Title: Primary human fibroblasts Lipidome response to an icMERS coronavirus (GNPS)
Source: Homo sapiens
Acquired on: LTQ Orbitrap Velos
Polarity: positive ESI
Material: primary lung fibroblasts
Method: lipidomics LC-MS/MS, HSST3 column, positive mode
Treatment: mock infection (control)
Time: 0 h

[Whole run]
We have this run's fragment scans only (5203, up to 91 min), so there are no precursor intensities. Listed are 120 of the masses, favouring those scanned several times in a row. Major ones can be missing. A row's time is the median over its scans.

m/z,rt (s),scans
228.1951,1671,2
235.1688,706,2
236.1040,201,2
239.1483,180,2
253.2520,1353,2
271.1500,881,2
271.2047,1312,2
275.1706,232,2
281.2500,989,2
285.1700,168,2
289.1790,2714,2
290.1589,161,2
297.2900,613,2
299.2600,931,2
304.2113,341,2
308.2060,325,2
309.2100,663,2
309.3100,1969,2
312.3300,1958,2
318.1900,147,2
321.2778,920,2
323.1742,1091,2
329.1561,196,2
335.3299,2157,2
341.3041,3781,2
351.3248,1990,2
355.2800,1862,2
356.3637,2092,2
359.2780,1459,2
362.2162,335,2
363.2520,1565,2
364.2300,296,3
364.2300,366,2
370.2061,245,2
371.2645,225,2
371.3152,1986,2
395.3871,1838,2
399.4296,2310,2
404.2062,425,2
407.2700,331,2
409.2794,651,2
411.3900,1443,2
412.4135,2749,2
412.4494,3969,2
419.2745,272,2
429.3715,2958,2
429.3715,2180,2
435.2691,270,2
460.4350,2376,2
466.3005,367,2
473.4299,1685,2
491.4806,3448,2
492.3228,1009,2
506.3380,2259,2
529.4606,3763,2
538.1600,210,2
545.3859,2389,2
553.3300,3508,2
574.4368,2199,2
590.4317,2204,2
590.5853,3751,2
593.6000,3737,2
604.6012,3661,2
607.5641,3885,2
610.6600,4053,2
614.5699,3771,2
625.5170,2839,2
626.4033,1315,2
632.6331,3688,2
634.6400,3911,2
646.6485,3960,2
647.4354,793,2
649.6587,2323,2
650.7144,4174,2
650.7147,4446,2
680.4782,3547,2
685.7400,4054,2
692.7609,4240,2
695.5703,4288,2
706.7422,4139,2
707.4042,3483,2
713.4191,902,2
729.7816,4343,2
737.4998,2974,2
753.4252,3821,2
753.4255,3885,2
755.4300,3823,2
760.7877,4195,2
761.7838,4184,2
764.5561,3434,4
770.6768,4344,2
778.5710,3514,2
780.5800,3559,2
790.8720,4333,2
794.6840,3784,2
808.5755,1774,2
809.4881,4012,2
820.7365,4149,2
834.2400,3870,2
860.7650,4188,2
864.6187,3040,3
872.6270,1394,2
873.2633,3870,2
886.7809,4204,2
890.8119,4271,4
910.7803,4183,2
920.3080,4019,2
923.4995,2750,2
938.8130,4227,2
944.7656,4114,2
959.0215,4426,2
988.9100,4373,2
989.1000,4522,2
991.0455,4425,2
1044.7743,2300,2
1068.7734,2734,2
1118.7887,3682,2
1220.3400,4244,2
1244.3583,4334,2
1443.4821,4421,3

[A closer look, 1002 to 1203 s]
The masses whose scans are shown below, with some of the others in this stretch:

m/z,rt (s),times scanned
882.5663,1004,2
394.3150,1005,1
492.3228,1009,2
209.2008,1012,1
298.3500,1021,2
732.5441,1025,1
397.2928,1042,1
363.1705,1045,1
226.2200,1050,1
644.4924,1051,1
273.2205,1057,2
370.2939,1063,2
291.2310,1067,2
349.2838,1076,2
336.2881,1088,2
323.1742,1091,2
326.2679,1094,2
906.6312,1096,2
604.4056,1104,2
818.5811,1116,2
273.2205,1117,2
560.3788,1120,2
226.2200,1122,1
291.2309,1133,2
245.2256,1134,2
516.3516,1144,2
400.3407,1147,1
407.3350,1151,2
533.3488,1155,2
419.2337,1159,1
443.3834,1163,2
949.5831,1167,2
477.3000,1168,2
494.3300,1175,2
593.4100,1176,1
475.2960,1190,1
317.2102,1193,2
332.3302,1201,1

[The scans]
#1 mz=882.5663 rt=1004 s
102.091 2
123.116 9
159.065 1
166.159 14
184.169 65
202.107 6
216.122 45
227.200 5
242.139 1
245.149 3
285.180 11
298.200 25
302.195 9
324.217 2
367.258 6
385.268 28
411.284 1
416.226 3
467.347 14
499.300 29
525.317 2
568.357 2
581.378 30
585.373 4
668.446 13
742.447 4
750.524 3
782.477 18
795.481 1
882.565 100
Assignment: Fragments with one fitting formula: 166.159 C11H20N+, 123.116 C9H15+.

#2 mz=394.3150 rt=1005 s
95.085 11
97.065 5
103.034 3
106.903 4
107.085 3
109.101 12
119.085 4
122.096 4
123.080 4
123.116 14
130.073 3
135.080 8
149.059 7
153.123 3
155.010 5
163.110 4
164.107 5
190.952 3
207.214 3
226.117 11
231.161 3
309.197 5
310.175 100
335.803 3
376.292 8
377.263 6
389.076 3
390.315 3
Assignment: Fragments with one fitting formula: 164.107 C10H14NO+, 135.080 C9H11O+, 123.116 C9H15+, 109.101 C8H13+, 95.085 C7H11+.

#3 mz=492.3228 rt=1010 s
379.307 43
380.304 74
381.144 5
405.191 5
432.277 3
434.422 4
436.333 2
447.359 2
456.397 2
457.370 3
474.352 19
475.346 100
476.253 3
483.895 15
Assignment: Best ion formula, uncertain: C28H47NO4P+. Another ion of the same compound would help confirm this. Some main peaks are unassigned, so the spectrum may be mixed.

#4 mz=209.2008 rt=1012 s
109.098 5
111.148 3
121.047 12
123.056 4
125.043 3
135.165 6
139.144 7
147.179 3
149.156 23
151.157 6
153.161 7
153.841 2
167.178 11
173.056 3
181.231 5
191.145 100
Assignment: Ion formula C13H25N2+; adduct and structure open. A better scan would help confirm this. Some main peaks are unassigned, so the spectrum may be mixed.

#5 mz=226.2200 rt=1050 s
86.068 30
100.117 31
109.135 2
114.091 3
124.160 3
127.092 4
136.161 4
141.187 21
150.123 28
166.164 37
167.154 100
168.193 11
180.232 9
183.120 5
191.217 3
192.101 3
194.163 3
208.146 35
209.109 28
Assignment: Not annotated.

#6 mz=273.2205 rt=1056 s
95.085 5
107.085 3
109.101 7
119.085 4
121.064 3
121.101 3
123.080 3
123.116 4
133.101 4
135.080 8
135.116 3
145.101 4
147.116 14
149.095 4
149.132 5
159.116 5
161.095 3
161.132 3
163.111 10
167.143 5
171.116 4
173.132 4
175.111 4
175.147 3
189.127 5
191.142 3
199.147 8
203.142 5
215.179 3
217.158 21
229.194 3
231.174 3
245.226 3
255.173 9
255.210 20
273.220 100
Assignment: Ion formula C19H29O+; adduct and structure open. Confidence 1.00.
Peak formulas, by exact mass:
  95.085: C7H11+ loss of C12H18O
  107.085: C8H11+ loss of C11H18O
  109.101: C8H13+ loss of C11H16O
  119.085: C9H11+ loss of C10H18O
  121.064: C8H9O+ loss of C11H20
  121.101: C9H13+ loss of C10H16O
  123.080: C8H11O+ loss of C11H18
  123.116: C9H15+ loss of C10H14O
  133.101: C10H13+ loss of C9H16O
  135.080: C9H11O+ loss of C10H18
  135.116: C10H15+ loss of C9H14O
  145.101: C11H13+ loss of C8H16O
  147.116: C11H15+ loss of C8H14O
  149.095: C10H13O+ loss of C9H16
  149.132: C11H17+ loss of C8H12O
  159.116: C12H15+ loss of C7H14O
  161.095: C11H13O+ loss of C8H16
  161.132: C12H17+ loss of C7H12O
  163.111: C11H15O+ loss of C8H14
  167.143: C11H19O+ loss of C8H10
  171.116: C13H15+ loss of C6H14O
  173.132: C13H17+ loss of C6H12O
  175.111: C12H15O+ loss of C7H14
  175.147: C13H19+ loss of C6H10O
  189.127: C13H17O+ loss of C6H12
  191.142: C13H19O+ loss of C6H10
  199.147: C15H19+ loss of C4H10O
  203.142: C14H19O+ loss of C5H10
  215.179: C16H23+ loss of C3H6O
  217.158: C15H21O+ loss of C4H8
  229.194: C17H25+ loss of C2H4O
  231.174: C16H23O+ loss of C3H6
  245.226: C18H29+ loss of CO
  255.210: C19H27+ loss of H2O
  273.220: precursor

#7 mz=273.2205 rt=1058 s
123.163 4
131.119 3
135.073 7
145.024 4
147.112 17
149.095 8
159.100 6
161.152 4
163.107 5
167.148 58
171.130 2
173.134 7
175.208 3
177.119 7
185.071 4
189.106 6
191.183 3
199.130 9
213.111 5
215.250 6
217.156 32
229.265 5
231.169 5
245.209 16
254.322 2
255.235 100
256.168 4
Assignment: Ion formula C19H29O+; adduct and structure open. A better scan would help confirm this. Some main peaks are unassigned, so the spectrum may be mixed.

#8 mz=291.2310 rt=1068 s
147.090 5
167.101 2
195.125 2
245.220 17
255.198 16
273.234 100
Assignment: Ion formula C19H31O2+; adduct and structure open. A better scan would help confirm this. Some main peaks are unassigned, so the spectrum may be mixed.

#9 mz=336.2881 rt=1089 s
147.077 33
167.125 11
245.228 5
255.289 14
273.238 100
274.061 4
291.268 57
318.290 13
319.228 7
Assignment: Best ion formula, uncertain: C21H38NO2+. Some main peaks are unassigned, so the spectrum may be mixed.

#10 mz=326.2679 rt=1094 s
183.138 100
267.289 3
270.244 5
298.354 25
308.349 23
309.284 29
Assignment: Ion formula C19H36NO3+; adduct and structure open. Confidence 0.92.
Peak formulas, by exact mass:
  183.138: C11H19O2+ loss of C8H17NO
  270.244: C16H32NO2+ loss of C3H4O

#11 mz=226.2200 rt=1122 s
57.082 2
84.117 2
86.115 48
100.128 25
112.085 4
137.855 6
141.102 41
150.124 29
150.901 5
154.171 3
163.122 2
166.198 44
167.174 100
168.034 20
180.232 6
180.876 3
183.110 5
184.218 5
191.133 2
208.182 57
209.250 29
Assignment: Mass differences fit C2H4O2 to 166.198.

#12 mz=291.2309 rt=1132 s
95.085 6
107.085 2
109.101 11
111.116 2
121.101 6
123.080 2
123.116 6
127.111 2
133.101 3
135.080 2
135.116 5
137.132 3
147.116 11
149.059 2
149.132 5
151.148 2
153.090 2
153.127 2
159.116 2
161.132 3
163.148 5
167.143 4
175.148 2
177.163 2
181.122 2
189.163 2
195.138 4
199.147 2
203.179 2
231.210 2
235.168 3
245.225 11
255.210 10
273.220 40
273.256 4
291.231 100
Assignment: Likely formula C19H30O2 ([M+H]+, ion C19H31O2+). Confidence 0.98.
Peak formulas, by exact mass:
  95.085: C7H11+ loss of C12H20O2
  107.085: C8H11+ loss of C11H20O2
  109.101: C8H13+ loss of C11H18O2
  111.116: C8H15+ loss of C11H16O2
  121.101: C9H13+ loss of C10H18O2
  123.080: C8H11O+ loss of C11H20O
  123.116: C9H15+ loss of C10H16O2
  127.111: C8H15O+ loss of C11H16O
  133.101: C10H13+ loss of C9H18O2
  135.080: C9H11O+ loss of C10H20O
  135.116: C10H15+ loss of C9H16O2
  137.132: C10H17+ loss of C9H14O2
  147.116: C11H15+ loss of C8H16O2
  149.059: C9H9O2+ loss of C10H22
  149.132: C11H17+ loss of C8H14O2
  151.148: C11H19+ loss of C8H12O2
  153.090: C9H13O2+ loss of C10H18
  153.127: C10H17O+ loss of C9H14O
  159.116: C12H15+ loss of C7H16O2
  161.132: C12H17+ loss of C7H14O2
  163.148: C12H19+ loss of C7H12O2
  167.143: C11H19O+ loss of C8H12O
  175.148: C13H19+ loss of C6H12O2
  177.163: C13H21+ loss of C6H10O2
  181.122: C11H17O2+ loss of C8H14
  189.163: C14H21+ loss of C5H10O2
  195.138: C12H19O2+ loss of C7H12
  203.179: C15H23+ loss of C4H8O2
  231.210: C17H27+ loss of C2H4O2
  235.168: C15H23O2+ loss of C4H8
  245.225: C18H29+ loss of CH2O2
  255.210: C19H27+ loss of 2 H2O
  273.220: C19H29O+ loss of H2O
  291.231: precursor

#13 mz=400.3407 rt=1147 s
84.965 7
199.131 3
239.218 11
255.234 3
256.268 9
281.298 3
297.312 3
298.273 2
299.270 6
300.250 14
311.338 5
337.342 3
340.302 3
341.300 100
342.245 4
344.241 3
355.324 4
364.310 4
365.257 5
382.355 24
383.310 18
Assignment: Best ion formula, uncertain: C23H46NO4+. Some main peaks are unassigned, so the spectrum may be mixed.

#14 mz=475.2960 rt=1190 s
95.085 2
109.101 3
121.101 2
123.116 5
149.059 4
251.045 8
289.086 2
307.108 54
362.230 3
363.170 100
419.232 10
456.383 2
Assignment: Likely formula C28H43O4P ([M+H]+, ion C28H44O4P+). Confidence 0.96. Class: Organic phosphoric acids and derivatives.
Peak formulas, by exact mass:
  123.116: C9H15+
  251.045: C12H12O4P+
  307.108: C16H20O4P+ loss of C12H24
  363.170: C20H28O4P+ loss of C8H16
  419.232: C24H36O4P+ loss of C4H8
Ranked candidates for C28H43O4P [M+H]+:
  bis(2,4-ditert-butylphenyl) hydrogen phosphate, CC(C)(C)c1ccc(OP(=O)(O)Oc2ccc(C(C)(C)C)cc2C(C)(C)C)c(C(C)(C)C)c1, p=0.54
  something else, p=0.46

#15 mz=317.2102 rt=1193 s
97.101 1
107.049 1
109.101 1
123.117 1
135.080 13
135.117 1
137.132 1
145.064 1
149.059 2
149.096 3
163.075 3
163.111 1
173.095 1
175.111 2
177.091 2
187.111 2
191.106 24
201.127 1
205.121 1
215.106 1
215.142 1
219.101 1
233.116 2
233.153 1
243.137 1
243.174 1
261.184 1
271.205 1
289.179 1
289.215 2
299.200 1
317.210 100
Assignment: Ion formula C20H29O3+; adduct and structure open. Confidence 0.99.
Peak formulas, by exact mass:
  135.080: C9H11O+ loss of C11H18O2
  149.059: C9H9O2+ loss of C11H20O
  149.096: C10H13O+ loss of C10H16O2
  163.075: C10H11O2+ loss of C10H18O
  163.111: C11H15O+ loss of C9H14O2
  173.095: C12H13O+ loss of C8H16O2
  175.111: C12H15O+ loss of C8H14O2
  177.091: C11H13O2+ loss of C9H16O
  187.111: C13H15O+ loss of C7H14O2
  191.106: C12H15O2+ loss of C8H14O
  215.106: C14H15O2+ loss of C6H14O
  215.142: C15H19O+ loss of C5H10O2
  233.116: C14H17O3+ loss of C6H12
  261.184: C17H25O2+ loss of C3H4O
  289.179: C18H25O3+ loss of C2H4
  289.215: C19H29O2+ loss of CO
  299.200: C20H27O2+ loss of H2O
  317.210: precursor

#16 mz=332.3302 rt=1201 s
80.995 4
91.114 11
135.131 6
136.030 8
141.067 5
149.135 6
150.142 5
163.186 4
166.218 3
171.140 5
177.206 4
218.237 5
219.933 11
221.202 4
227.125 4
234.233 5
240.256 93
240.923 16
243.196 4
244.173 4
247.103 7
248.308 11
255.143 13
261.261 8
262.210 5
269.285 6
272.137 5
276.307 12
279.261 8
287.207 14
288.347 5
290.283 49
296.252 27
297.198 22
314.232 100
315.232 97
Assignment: Best ion formula, uncertain: C23H42N+.

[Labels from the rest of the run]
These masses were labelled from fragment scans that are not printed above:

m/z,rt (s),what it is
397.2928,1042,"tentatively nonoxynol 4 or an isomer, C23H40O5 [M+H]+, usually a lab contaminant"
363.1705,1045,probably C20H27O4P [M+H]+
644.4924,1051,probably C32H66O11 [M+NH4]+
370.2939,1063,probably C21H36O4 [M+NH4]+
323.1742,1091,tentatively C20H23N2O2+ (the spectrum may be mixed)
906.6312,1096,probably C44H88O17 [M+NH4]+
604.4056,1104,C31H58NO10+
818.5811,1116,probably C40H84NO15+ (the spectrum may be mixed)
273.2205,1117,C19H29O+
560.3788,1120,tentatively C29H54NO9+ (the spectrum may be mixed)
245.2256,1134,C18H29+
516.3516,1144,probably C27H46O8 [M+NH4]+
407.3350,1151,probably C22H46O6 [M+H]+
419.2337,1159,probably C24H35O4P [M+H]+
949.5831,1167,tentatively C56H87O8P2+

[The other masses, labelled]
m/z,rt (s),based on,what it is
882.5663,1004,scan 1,unknown
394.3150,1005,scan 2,unknown
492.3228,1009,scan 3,tentatively C28H47NO4P+ (the spectrum may be mixed)
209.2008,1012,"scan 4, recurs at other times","probably C13H25N2+ (the spectrum may be mixed) (perhaps background, or a peak's tail)"
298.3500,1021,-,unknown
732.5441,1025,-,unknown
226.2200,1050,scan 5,unknown
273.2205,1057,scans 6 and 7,C19H29O+
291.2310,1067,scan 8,probably C19H31O2+ (the spectrum may be mixed)
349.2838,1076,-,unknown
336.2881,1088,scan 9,tentatively C21H38NO2+ (the spectrum may be mixed)
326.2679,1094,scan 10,C19H36NO3+
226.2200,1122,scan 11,unknown
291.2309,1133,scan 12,probably C19H30O2 [M+H]+
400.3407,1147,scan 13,tentatively C23H46NO4+ (the spectrum may be mixed)
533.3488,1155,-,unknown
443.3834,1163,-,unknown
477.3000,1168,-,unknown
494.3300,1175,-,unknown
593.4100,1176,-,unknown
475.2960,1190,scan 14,probably C28H43O4P [M+H]+
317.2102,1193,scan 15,C20H29O3+
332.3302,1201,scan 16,tentatively C23H42N+